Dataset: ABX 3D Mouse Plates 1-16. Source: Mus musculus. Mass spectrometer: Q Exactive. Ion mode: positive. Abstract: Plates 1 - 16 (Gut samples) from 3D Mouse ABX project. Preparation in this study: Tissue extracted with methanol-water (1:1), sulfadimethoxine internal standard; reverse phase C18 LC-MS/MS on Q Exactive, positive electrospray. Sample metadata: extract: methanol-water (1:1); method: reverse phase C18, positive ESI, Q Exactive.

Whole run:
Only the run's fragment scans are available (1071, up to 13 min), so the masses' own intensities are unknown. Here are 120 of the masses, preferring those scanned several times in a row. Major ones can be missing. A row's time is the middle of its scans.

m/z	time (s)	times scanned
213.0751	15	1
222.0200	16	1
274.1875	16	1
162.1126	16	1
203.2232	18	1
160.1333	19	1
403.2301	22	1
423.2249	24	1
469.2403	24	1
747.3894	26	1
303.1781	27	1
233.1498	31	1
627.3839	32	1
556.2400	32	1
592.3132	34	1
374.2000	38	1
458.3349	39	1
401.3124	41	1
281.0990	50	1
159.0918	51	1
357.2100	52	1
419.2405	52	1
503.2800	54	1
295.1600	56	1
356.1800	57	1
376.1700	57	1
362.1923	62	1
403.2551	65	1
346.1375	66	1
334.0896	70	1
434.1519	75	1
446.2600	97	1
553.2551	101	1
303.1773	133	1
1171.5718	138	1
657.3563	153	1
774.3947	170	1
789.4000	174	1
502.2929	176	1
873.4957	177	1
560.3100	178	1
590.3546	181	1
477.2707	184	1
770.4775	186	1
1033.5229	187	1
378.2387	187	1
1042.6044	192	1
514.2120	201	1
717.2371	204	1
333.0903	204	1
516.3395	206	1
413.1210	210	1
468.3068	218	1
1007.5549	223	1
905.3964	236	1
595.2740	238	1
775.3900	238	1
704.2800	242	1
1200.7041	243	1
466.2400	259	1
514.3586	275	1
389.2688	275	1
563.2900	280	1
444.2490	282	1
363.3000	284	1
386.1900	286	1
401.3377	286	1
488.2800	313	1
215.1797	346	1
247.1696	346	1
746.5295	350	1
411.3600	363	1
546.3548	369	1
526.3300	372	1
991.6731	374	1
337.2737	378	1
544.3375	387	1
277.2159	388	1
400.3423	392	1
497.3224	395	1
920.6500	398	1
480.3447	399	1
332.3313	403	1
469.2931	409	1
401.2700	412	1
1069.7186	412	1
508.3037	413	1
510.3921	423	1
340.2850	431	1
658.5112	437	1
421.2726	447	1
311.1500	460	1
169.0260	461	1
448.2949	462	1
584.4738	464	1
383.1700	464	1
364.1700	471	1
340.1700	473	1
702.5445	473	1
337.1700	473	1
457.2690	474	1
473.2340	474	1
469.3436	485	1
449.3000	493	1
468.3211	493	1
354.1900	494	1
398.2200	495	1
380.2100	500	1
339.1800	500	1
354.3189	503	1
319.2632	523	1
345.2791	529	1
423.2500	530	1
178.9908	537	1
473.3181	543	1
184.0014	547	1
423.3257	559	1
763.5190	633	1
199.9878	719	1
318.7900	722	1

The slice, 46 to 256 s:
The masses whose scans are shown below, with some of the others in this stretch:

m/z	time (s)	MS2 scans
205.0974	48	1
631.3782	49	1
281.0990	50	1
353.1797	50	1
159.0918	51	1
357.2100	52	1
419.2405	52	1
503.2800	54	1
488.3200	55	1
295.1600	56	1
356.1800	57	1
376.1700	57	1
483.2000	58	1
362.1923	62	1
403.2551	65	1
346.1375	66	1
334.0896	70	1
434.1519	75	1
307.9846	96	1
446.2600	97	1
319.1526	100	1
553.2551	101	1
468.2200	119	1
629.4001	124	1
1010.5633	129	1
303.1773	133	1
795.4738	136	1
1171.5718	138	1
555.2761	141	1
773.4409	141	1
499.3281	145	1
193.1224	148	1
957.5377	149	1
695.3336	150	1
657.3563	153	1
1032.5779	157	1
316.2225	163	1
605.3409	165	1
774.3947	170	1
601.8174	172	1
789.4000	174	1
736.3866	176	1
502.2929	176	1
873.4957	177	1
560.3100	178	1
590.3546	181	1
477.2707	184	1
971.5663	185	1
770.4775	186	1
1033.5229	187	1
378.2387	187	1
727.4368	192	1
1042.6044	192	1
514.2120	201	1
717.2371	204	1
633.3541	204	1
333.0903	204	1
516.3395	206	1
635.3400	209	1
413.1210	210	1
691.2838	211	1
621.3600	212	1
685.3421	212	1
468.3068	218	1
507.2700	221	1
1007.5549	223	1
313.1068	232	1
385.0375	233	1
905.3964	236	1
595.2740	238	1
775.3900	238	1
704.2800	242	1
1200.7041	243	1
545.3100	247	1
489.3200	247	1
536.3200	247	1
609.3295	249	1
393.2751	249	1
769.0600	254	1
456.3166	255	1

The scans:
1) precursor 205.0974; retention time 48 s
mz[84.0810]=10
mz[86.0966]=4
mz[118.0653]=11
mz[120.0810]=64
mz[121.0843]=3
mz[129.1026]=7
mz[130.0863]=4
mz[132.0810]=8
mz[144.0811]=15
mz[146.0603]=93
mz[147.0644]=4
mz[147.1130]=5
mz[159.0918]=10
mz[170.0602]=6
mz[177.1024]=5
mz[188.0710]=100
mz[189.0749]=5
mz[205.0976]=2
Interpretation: The ion is C11H13N2O2+. (p = 1.00).
Peak assignments:
  205.0976 = C11H13N2O2+ (precursor)
  188.0710 = C11H10NO2+ (NH3 lost)
  177.1024 = C10H13N2O+ (CO lost)
  170.0602 = C11H8NO+ (H2O + NH3 lost)
  159.0918 = C10H11N2+ (CH2O2 lost)
  146.0603 = C9H8NO+ (C2H5NO lost)
  144.0811 = C10H10N+ (CH3NO2 lost)
  132.0810 = C9H10N+ (C2H3NO2 lost)
  120.0810 = C8H10N+ (C3H3NO2 lost)
  118.0653 = C8H8N+ (C3H5NO2 lost)
  84.0810 = C5H10N+ (C6H3NO2 lost)

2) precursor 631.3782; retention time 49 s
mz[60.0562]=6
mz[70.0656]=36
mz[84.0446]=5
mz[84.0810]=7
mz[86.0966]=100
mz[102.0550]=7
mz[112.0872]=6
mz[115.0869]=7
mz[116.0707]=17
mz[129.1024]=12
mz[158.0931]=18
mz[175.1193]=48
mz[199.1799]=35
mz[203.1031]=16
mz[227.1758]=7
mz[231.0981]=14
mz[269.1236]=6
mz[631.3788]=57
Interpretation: The ion is C27H51N8O9+. (p = 0.94). Likely class: Polypeptides.
Peak assignments:
  631.3788 = C27H51N8O9+ (precursor)
  231.0981 = C9H15N2O5+
  227.1758 = C12H23N2O2+
  203.1031 = C8H15N2O4+
  199.1799 = C11H23N2O+
  175.1193 = C6H15N4O2+
  158.0931 = C6H12N3O2+
  129.1024 = C6H13N2O+
  116.0707 = C5H10NO2+
  115.0869 = C5H11N2O+
  112.0872 = C5H10N3+
  102.0550 = C4H8NO2+
  86.0966 = C5H12N+
  84.0810 = C5H10N+
  84.0446 = C4H6NO+
  70.0656 = C4H8N+

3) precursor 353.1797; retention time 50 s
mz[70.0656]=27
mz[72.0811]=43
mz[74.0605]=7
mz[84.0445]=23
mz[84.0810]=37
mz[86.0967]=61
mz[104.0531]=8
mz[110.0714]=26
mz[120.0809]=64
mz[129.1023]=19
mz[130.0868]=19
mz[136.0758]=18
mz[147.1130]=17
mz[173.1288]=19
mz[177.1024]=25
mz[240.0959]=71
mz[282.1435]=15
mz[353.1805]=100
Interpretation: C14H26N4NaO5+; most likely C14H26N4O5 as [M+Na]+. No structure assigned. Another ion of the same compound would help confirm this. (p = 0.90).
Peak assignments:
  353.1805 = C14H26N4NaO5+ (precursor)
  282.1435 = C11H21N3NaO4+ (C3H5NO lost)
  240.0959 = C8H15N3NaO4+ (C6H11NO lost)
  177.1024 = C10H13N2O+
  173.1288 = C8H17N2O2+ (C6H9N2NaO3 lost)
  147.1130 = C6H15N2O2+
  136.0758 = C8H10NO+
  130.0868 = C6H12NO2+
  129.1023 = C6H13N2O+
  120.0809 = C8H10N+
  110.0714 = C5H8N3+
  86.0967 = C5H12N+
  84.0810 = C5H10N+
  84.0445 = C4H6NO+
  74.0605 = C3H8NO+
  72.0811 = C4H10N+
  70.0656 = C4H8N+

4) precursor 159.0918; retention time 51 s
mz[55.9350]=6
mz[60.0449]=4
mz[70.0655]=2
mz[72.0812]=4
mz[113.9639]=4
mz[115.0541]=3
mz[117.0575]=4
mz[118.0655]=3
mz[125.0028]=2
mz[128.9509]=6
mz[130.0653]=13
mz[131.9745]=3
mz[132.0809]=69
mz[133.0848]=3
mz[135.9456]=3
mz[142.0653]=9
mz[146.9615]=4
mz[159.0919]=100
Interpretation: The ion is C10H11N2+. (p = 0.99).
Peak assignments:
  159.0919 = C10H11N2+ (precursor)
  142.0653 = C10H8N+ (NH3 lost)
  132.0809 = C9H10N+ (HCN lost)
  130.0653 = C9H8N+ (CH3N lost)

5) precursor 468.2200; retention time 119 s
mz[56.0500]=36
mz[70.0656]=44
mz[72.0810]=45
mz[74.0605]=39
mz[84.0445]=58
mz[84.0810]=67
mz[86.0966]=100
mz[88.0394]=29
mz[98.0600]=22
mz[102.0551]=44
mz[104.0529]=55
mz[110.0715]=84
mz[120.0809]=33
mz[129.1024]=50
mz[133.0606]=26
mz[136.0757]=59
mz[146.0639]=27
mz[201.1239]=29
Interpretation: By mass alone: 129.1024 C6H13N2O+, 120.0809 C8H10N+, 110.0715 C5H8N3+, 102.0551 C4H8NO2+, 98.0600 C5H8NO+, 88.0394 C3H6NO2+, 86.0966 C5H12N+, 84.0810 C5H10N+, 84.0445 C4H6NO+, 74.0605 C3H8NO+, 72.0810 C4H10N+, 70.0656 C4H8N+, 56.0500 C3H6N+. Ranked ion formulas (unconfirmed): C18H34N3O11+ 0.08.

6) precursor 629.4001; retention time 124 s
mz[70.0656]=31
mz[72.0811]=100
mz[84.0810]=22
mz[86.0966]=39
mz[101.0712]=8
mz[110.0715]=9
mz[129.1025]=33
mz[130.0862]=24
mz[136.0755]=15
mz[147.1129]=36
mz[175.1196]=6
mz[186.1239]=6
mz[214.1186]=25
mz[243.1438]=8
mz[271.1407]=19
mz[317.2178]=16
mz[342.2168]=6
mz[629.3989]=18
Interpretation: C28H53N8O8+; most likely C28H52N8O8 as [M+H]+. No structure assigned. (p = 0.77).
Peak assignments:
  629.3989 = C28H53N8O8+ (precursor)
  214.1186 = C9H16N3O3+
  186.1239 = C8H16N3O2+
  175.1196 = C6H15N4O2+
  147.1129 = C6H15N2O2+
  136.0755 = C8H10NO+
  130.0862 = C6H12NO2+
  129.1025 = C6H13N2O+
  110.0715 = C5H8N3+
  101.0712 = C4H9N2O+
  86.0966 = C5H12N+
  84.0810 = C5H10N+
  72.0811 = C4H10N+
  70.0656 = C4H8N+

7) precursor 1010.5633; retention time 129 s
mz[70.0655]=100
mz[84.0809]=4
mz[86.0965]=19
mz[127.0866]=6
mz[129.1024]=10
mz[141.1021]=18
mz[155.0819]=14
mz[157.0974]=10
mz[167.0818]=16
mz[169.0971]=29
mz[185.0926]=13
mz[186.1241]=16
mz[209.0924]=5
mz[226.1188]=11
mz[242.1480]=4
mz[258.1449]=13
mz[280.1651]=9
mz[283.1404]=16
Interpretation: C44H76N13O14+; most likely C44H75N13O14 as [M+H]+. No structure assigned. (p = 0.89).
Peak assignments:
  280.1651 = C14H22N3O3+
  258.1449 = C11H20N3O4+
  226.1188 = C10H16N3O3+
  209.0924 = C10H13N2O3+
  186.1241 = C8H16N3O2+
  185.0926 = C8H13N2O3+
  169.0971 = C8H13N2O2+
  167.0818 = C8H11N2O2+
  157.0974 = C7H13N2O2+
  155.0819 = C7H11N2O2+
  141.1021 = C7H13N2O+
  129.1024 = C6H13N2O+
  127.0866 = C6H11N2O+
  86.0965 = C5H12N+
  84.0809 = C5H10N+
  70.0655 = C4H8N+

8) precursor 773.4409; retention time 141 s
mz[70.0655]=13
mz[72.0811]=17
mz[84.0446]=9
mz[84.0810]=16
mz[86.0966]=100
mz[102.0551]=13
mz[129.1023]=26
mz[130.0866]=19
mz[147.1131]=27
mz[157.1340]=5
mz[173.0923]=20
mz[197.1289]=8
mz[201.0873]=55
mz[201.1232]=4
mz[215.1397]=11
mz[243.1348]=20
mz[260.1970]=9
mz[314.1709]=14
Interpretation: Best ion formula, uncertain: C34H61N8O12+. (p = 0.59).
Peak assignments:
  314.1709 = C14H24N3O5+
  260.1970 = C12H26N3O3+
  215.1397 = C10H19N2O3+
  201.1232 = C9H17N2O3+
  201.0873 = C8H13N2O4+
  197.1289 = C10H17N2O2+
  173.0923 = C7H13N2O3+
  157.1340 = C8H17N2O+
  147.1131 = C6H15N2O2+
  130.0866 = C6H12NO2+
  129.1023 = C6H13N2O+
  102.0551 = C4H8NO2+
  86.0966 = C5H12N+
  84.0810 = C5H10N+
  84.0446 = C4H6NO+
  72.0811 = C4H10N+
  70.0655 = C4H8N+

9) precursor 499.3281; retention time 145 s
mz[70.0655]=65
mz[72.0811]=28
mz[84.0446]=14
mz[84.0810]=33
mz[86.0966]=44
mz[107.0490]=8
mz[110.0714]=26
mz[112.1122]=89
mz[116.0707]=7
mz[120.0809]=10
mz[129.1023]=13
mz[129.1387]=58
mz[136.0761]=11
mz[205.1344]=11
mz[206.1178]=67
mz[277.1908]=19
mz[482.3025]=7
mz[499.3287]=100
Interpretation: Best ion formula, uncertain: C28H43N4O4+. (p = 0.59).
Peak assignments:
  499.3287 = C28H43N4O4+ (precursor)
  482.3025 = C28H40N3O4+ (NH3 lost)
  277.1908 = C16H25N2O2+
  206.1178 = C12H16NO2+
  205.1344 = C12H17N2O+
  136.0761 = C8H10NO+
  129.1387 = C7H17N2+
  129.1023 = C6H13N2O+
  120.0809 = C8H10N+
  116.0707 = C5H10NO2+
  112.1122 = C7H14N+
  110.0714 = C5H8N3+
  107.0490 = C7H7O+
  86.0966 = C5H12N+
  84.0810 = C5H10N+
  84.0446 = C4H6NO+
  72.0811 = C4H10N+
  70.0655 = C4H8N+
Candidates for C28H42N4O4 [M+H]+, with the chance of each:
  O=C(CCc1ccccc1O)NCCCNCCCCNCCCNC(=O)CCc1ccccc1O, p=0.11
  NCCCN(CCCCN(CCCN)C(=O)CCc1ccc(O)cc1)C(=O)CCc1ccc(O)cc1 (in silico), p=0.05
  NCCCNCCCCN(CCCNC(=O)CCc1ccc(O)cc1)C(=O)CCc1ccc(O)cc1 (in silico), p=0.03
  not listed, p=0.81

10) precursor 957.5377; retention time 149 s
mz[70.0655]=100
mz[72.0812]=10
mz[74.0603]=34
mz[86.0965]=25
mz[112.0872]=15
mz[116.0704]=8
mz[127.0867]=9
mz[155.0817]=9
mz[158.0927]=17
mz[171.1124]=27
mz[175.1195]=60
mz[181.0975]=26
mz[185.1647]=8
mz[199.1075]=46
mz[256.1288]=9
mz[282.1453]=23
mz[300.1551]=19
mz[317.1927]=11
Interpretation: By mass alone: 158.0927 C6H12N3O2+, 155.0817 C7H11N2O2+, 127.0867 C6H11N2O+, 116.0704 C5H10NO2+, 112.0872 C5H10N3+, 86.0965 C5H12N+, 74.0603 C3H8NO+, 72.0812 C4H10N+, 70.0655 C4H8N+.

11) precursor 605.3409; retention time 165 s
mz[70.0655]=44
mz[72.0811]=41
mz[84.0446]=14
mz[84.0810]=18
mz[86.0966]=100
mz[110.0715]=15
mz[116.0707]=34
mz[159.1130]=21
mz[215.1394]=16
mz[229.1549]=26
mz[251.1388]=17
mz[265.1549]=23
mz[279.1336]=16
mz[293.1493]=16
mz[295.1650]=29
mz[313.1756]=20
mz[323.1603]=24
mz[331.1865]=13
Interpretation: C27H49N4O11+; most likely C27H48N4O11 as [M+H]+. No structure assigned. This scan alone may not settle the call. (p = 0.81).
Peak assignments:
  331.1865 = C15H27N2O6+
  323.1603 = C16H23N2O5+
  313.1756 = C15H25N2O5+
  295.1650 = C15H23N2O4+
  293.1493 = C15H21N2O4+
  279.1336 = C14H19N2O4+
  265.1549 = C14H21N2O3+
  251.1388 = C13H19N2O3+
  229.1549 = C11H21N2O3+
  215.1394 = C10H19N2O3+
  159.1130 = C7H15N2O2+
  116.0707 = C5H10NO2+
  110.0715 = C5H8N3+
  86.0966 = C5H12N+
  84.0810 = C5H10N+
  84.0446 = C4H6NO+
  72.0811 = C4H10N+
  70.0655 = C4H8N+

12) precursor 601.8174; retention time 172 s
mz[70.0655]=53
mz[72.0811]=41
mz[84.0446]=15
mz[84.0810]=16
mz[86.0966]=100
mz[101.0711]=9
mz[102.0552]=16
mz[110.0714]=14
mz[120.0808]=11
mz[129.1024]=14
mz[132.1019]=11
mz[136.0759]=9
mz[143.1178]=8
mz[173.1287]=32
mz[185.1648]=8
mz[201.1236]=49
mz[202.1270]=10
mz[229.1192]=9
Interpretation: By mass alone: 173.1287 C8H17N2O2+, 136.0759 C8H10NO+, 132.1019 C6H14NO2+, 129.1024 C6H13N2O+, 120.0808 C8H10N+, 110.0714 C5H8N3+, 102.0552 C4H8NO2+, 101.0711 C4H9N2O+, 86.0966 C5H12N+, 84.0810 C5H10N+, 84.0446 C4H6NO+, 72.0811 C4H10N+, 70.0655 C4H8N+.

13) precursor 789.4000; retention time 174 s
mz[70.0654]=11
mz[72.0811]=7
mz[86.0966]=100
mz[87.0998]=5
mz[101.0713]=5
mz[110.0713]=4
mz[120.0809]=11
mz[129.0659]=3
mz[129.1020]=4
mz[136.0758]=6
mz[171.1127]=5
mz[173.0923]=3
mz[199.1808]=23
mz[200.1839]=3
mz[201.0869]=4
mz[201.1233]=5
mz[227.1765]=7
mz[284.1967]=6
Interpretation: By mass alone: 136.0758 C8H10NO+, 120.0809 C8H10N+, 101.0713 C4H9N2O+, 86.0966 C5H12N+, 72.0811 C4H10N+, 70.0654 C4H8N+.

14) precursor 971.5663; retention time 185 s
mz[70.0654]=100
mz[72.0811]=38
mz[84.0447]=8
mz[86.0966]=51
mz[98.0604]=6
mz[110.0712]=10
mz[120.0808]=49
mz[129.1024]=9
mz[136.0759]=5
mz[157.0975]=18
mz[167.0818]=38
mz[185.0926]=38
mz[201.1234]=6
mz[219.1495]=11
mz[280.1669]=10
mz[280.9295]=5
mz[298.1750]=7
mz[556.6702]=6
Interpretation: Best ion formula, uncertain: C46H75N12O11+. (p = 0.64).
Peak assignments:
  280.1669 = C14H22N3O3+
  219.1495 = C13H19N2O+
  201.1234 = C9H17N2O3+
  185.0926 = C8H13N2O3+
  167.0818 = C8H11N2O2+
  157.0975 = C7H13N2O2+
  136.0759 = C8H10NO+
  129.1024 = C6H13N2O+
  120.0808 = C8H10N+
  110.0712 = C5H8N3+
  98.0604 = C5H8NO+
  86.0966 = C5H12N+
  84.0447 = C4H6NO+
  72.0811 = C4H10N+
  70.0654 = C4H8N+

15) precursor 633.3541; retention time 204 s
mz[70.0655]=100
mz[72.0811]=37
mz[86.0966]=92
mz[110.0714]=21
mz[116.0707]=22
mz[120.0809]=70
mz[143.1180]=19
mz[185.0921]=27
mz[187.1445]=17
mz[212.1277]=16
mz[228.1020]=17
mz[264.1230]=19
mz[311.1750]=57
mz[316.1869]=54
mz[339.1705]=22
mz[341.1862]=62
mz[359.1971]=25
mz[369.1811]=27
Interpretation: By mass alone: 143.1180 C7H15N2O+, 120.0809 C8H10N+, 116.0707 C5H10NO2+, 110.0714 C5H8N3+, 86.0966 C5H12N+, 72.0811 C4H10N+, 70.0655 C4H8N+.

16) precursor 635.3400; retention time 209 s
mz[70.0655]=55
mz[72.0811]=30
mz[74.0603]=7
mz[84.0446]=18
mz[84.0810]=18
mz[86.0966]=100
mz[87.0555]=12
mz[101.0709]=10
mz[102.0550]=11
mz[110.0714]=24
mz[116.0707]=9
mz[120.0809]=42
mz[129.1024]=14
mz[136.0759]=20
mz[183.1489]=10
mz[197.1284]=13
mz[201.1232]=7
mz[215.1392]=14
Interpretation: By mass alone: 136.0759 C8H10NO+, 129.1024 C6H13N2O+, 120.0809 C8H10N+, 116.0707 C5H10NO2+, 110.0714 C5H8N3+, 102.0550 C4H8NO2+, 101.0709 C4H9N2O+, 87.0555 C3H7N2O+, 86.0966 C5H12N+, 84.0810 C5H10N+, 84.0446 C4H6NO+, 74.0603 C3H8NO+, 72.0811 C4H10N+, 70.0655 C4H8N+.

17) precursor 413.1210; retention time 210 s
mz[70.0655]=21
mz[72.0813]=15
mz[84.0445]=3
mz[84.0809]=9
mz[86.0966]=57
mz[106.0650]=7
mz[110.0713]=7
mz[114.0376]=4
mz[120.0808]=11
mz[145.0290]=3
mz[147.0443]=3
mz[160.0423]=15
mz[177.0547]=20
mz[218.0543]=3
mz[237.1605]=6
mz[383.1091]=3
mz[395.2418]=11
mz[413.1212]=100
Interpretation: By mass alone: 120.0808 C8H10N+, 110.0713 C5H8N3+, 106.0650 C7H8N+, 86.0966 C5H12N+, 84.0809 C5H10N+, 84.0445 C4H6NO+, 72.0813 C4H10N+, 70.0655 C4H8N+. Ranked ion formulas (unconfirmed): C18H25N2O5S2+ 0.16.

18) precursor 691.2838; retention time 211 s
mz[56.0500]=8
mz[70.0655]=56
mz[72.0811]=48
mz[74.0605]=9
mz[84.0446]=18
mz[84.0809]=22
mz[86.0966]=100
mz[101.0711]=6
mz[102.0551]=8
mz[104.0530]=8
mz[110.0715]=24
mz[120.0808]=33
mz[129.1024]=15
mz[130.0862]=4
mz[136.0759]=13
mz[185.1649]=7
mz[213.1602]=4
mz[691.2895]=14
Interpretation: Best ion formula, uncertain: C35H44N2NaO11+. Another ion of the same compound would help confirm this. (p = 0.68).
Peak assignments:
  691.2895 = C35H44N2NaO11+ (precursor)
  185.1649 = C10H21N2O+
  136.0759 = C8H10NO+
  129.1024 = C6H13N2O+
  120.0808 = C8H10N+
  102.0551 = C4H8NO2+
  101.0711 = C4H9N2O+
  86.0966 = C5H12N+
  84.0809 = C5H10N+
  84.0446 = C4H6NO+
  74.0605 = C3H8NO+
  72.0811 = C4H10N+
  70.0655 = C4H8N+
  56.0500 = C3H6N+

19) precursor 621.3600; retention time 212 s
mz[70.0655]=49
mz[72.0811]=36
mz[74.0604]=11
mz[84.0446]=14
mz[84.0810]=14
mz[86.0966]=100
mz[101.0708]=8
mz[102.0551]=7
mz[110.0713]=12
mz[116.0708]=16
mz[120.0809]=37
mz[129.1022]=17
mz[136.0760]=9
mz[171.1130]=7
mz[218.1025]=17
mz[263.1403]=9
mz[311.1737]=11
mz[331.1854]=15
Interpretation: By mass alone: 171.1130 C8H15N2O2+, 136.0760 C8H10NO+, 120.0809 C8H10N+, 116.0708 C5H10NO2+, 110.0713 C5H8N3+, 102.0551 C4H8NO2+, 101.0708 C4H9N2O+, 86.0966 C5H12N+, 84.0810 C5H10N+, 84.0446 C4H6NO+, 74.0604 C3H8NO+, 72.0811 C4H10N+, 70.0655 C4H8N+. Ranked ion formulas (unconfirmed): C29H53N2O12+ 0.29.

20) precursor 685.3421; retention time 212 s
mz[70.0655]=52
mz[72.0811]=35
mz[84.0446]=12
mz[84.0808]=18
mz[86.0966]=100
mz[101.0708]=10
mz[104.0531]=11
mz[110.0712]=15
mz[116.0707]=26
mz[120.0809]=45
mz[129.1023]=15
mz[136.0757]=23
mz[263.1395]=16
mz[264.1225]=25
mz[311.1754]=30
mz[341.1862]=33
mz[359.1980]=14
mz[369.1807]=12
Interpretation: By mass alone: 136.0757 C8H10NO+, 129.1023 C6H13N2O+, 120.0809 C8H10N+, 116.0707 C5H10NO2+, 110.0712 C5H8N3+, 101.0708 C4H9N2O+, 86.0966 C5H12N+, 84.0808 C5H10N+, 84.0446 C4H6NO+, 72.0811 C4H10N+, 70.0655 C4H8N+.

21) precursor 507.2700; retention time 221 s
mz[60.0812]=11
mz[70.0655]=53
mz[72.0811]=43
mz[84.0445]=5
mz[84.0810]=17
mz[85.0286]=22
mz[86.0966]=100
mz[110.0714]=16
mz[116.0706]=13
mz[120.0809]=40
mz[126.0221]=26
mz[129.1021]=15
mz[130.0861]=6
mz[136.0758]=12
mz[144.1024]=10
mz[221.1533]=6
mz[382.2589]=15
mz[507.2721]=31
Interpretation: By mass alone: 144.1024 C7H14NO2+, 136.0758 C8H10NO+, 120.0809 C8H10N+, 116.0706 C5H10NO2+, 110.0714 C5H8N3+, 86.0966 C5H12N+, 85.0286 C4H5O2+, 84.0810 C5H10N+, 84.0445 C4H6NO+, 72.0811 C4H10N+, 70.0655 C4H8N+, 60.0812 C3H10N+. Ranked ion formulas (unconfirmed): C26H39N2O8+ 0.46.

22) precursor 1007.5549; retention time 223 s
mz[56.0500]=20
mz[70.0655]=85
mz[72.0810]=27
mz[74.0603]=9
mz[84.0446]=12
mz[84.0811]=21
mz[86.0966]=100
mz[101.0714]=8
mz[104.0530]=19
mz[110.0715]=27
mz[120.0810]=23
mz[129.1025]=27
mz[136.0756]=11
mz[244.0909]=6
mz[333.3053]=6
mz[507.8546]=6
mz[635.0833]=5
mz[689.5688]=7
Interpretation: By mass alone: 129.1025 C6H13N2O+, 120.0810 C8H10N+, 110.0715 C5H8N3+, 101.0714 C4H9N2O+, 86.0966 C5H12N+, 84.0811 C5H10N+, 84.0446 C4H6NO+, 74.0603 C3H8NO+, 72.0810 C4H10N+, 70.0655 C4H8N+, 56.0500 C3H6N+.

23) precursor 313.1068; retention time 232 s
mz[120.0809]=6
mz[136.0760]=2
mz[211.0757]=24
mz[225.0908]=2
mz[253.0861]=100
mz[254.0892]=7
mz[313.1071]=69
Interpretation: Best ion formula, uncertain: C18H17O5+. (p = 0.63).
Peak assignments:
  313.1071 = C18H17O5+ (precursor)
  253.0861 = C16H13O3+ (C2H4O2 lost)
  211.0757 = C14H11O2+ (C4H6O3 lost)
Candidates for C18H16O5 [M+H]+, with the chance of each:
  Combretastatin D-1, O=C1CCc2ccc(O)c(c2)Oc2ccc(cc2)C2OC2CO1, p=0.26
  O=C1CCc2ccc(O)c(c2)Oc2cccc(c2)C2OC2CO1, p=0.04
  not listed, p=0.70

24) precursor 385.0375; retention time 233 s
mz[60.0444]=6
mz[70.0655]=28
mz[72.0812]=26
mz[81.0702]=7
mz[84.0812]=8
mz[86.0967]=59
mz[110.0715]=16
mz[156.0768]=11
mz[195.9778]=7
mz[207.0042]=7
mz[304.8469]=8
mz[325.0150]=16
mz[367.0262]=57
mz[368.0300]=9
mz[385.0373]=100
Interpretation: By mass alone: 156.0768 C6H10N3O2+, 110.0715 C5H8N3+, 86.0967 C5H12N+, 84.0812 C5H10N+, 81.0702 C6H9+, 72.0812 C4H10N+, 70.0655 C4H8N+, 60.0444 C2H6NO+.

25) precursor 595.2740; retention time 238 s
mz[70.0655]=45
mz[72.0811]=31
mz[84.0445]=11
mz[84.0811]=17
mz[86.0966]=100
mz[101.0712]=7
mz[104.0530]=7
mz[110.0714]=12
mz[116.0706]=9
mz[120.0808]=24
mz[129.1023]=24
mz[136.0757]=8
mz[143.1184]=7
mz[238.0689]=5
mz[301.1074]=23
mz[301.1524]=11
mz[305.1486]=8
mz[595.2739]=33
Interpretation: By mass alone: 143.1184 C7H15N2O+, 129.1023 C6H13N2O+, 120.0808 C8H10N+, 116.0706 C5H10NO2+, 110.0714 C5H8N3+, 101.0712 C4H9N2O+, 86.0966 C5H12N+, 84.0811 C5H10N+, 84.0445 C4H6NO+, 72.0811 C4H10N+, 70.0655 C4H8N+.

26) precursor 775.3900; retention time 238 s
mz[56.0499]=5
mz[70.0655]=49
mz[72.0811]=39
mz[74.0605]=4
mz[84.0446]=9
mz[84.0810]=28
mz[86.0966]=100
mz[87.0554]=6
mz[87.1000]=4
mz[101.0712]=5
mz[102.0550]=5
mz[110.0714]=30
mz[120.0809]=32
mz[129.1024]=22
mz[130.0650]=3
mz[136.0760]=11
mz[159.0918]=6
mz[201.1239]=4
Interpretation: By mass alone: 159.0918 C10H11N2+, 136.0760 C8H10NO+, 129.1024 C6H13N2O+, 120.0809 C8H10N+, 110.0714 C5H8N3+, 101.0712 C4H9N2O+, 87.0554 C3H7N2O+, 86.0966 C5H12N+, 84.0810 C5H10N+, 84.0446 C4H6NO+, 72.0811 C4H10N+, 70.0655 C4H8N+.

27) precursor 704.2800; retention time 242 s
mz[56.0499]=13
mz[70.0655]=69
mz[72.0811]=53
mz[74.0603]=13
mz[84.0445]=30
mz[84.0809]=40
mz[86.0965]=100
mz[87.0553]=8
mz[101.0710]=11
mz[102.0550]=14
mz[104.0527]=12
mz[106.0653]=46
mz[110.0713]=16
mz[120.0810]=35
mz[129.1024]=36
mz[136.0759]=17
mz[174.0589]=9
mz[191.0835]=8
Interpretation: By mass alone: 136.0759 C8H10NO+, 129.1024 C6H13N2O+, 120.0810 C8H10N+, 110.0713 C5H8N3+, 106.0653 C7H8N+, 102.0550 C4H8NO2+, 101.0710 C4H9N2O+, 87.0553 C3H7N2O+, 86.0965 C5H12N+, 84.0809 C5H10N+, 84.0445 C4H6NO+, 74.0603 C3H8NO+, 72.0811 C4H10N+, 70.0655 C4H8N+, 56.0499 C3H6N+.

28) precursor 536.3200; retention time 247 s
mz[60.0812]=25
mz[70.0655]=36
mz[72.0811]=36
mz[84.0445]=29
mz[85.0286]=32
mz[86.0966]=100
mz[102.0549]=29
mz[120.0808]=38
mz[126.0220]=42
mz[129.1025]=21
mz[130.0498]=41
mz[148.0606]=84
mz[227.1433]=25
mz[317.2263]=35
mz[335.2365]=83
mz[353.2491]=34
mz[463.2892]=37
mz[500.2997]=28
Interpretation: Neutral losses: 2 H2O to 500.2997. By mass alone: 130.0498 C5H8NO3+, 129.1025 C6H13N2O+, 120.0808 C8H10N+, 102.0549 C4H8NO2+, 86.0966 C5H12N+, 85.0286 C4H5O2+, 84.0445 C4H6NO+, 72.0811 C4H10N+, 70.0655 C4H8N+, 60.0812 C3H10N+. Ranked ion formulas (unconfirmed): C27H47NNaO8+ 0.34. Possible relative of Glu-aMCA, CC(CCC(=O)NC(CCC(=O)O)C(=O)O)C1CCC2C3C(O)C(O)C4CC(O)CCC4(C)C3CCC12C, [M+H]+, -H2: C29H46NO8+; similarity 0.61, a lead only.

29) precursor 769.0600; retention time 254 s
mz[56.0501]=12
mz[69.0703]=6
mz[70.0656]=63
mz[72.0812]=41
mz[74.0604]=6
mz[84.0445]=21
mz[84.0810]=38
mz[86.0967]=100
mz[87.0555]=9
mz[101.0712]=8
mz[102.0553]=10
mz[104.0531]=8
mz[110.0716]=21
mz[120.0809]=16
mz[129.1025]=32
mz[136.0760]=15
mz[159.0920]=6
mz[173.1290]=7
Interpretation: By mass alone: 173.1290 C8H17N2O2+, 159.0920 C10H11N2+, 136.0760 C8H10NO+, 129.1025 C6H13N2O+, 120.0809 C8H10N+, 110.0716 C5H8N3+, 102.0553 C4H8NO2+, 101.0712 C4H9N2O+, 87.0555 C3H7N2O+, 86.0967 C5H12N+, 84.0810 C5H10N+, 84.0445 C4H6NO+, 74.0604 C3H8NO+, 72.0812 C4H10N+, 70.0656 C4H8N+, 69.0703 C5H9+, 56.0501 C3H6N+.

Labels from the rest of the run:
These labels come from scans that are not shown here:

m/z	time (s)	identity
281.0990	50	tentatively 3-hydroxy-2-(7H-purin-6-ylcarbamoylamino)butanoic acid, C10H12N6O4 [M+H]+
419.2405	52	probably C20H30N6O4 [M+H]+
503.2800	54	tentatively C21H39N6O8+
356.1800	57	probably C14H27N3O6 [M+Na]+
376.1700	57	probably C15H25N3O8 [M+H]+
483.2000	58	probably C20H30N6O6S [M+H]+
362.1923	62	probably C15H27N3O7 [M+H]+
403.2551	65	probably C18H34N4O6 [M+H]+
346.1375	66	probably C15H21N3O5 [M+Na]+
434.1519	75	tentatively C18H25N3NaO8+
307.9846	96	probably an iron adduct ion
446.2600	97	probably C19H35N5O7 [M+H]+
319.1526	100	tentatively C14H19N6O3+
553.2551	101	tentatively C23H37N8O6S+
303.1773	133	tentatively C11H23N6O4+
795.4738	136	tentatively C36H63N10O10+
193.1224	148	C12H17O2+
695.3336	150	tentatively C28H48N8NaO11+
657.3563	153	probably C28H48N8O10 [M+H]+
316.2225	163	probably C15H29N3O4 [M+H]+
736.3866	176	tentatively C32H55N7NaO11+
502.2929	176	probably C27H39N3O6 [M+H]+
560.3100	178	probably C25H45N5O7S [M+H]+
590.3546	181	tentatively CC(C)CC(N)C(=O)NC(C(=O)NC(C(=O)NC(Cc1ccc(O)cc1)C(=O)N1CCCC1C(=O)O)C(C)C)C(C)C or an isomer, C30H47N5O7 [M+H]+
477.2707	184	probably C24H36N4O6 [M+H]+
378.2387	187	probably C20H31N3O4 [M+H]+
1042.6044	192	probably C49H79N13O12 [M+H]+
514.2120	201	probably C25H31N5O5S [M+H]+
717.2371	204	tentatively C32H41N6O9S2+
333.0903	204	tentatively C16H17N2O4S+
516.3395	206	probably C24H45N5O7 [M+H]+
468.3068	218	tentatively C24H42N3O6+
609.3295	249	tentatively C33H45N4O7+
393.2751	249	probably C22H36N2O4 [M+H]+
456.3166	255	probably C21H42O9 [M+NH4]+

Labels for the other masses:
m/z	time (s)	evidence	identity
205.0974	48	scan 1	C11H13N2O2+
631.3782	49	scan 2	C27H51N8O9+
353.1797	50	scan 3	probably C14H26N4O5 [M+Na]+
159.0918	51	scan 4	C10H11N2+
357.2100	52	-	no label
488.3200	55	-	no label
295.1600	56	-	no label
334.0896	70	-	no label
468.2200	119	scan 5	no label
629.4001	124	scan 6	probably C28H52N8O8 [M+H]+
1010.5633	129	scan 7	probably C44H75N13O14 [M+H]+
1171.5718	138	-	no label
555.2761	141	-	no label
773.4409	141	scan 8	tentatively C34H61N8O12+
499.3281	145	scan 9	tentatively C28H43N4O4+
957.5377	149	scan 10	no label
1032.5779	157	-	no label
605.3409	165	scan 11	probably C27H48N4O11 [M+H]+
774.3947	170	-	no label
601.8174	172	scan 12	no label
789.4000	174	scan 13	no label
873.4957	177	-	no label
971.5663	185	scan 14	tentatively C46H75N12O11+
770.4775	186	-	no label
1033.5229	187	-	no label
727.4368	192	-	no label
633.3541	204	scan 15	no label
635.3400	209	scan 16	no label
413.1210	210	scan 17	no label
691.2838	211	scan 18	tentatively C35H44N2NaO11+
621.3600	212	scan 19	no label
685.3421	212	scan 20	no label
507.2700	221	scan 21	no label
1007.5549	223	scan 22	no label
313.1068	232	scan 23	tentatively C18H17O5+
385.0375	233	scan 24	no label
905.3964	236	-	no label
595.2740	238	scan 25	no label
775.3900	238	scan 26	no label
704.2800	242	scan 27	no label
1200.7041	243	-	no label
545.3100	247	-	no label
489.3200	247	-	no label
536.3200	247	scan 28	no label
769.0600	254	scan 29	no label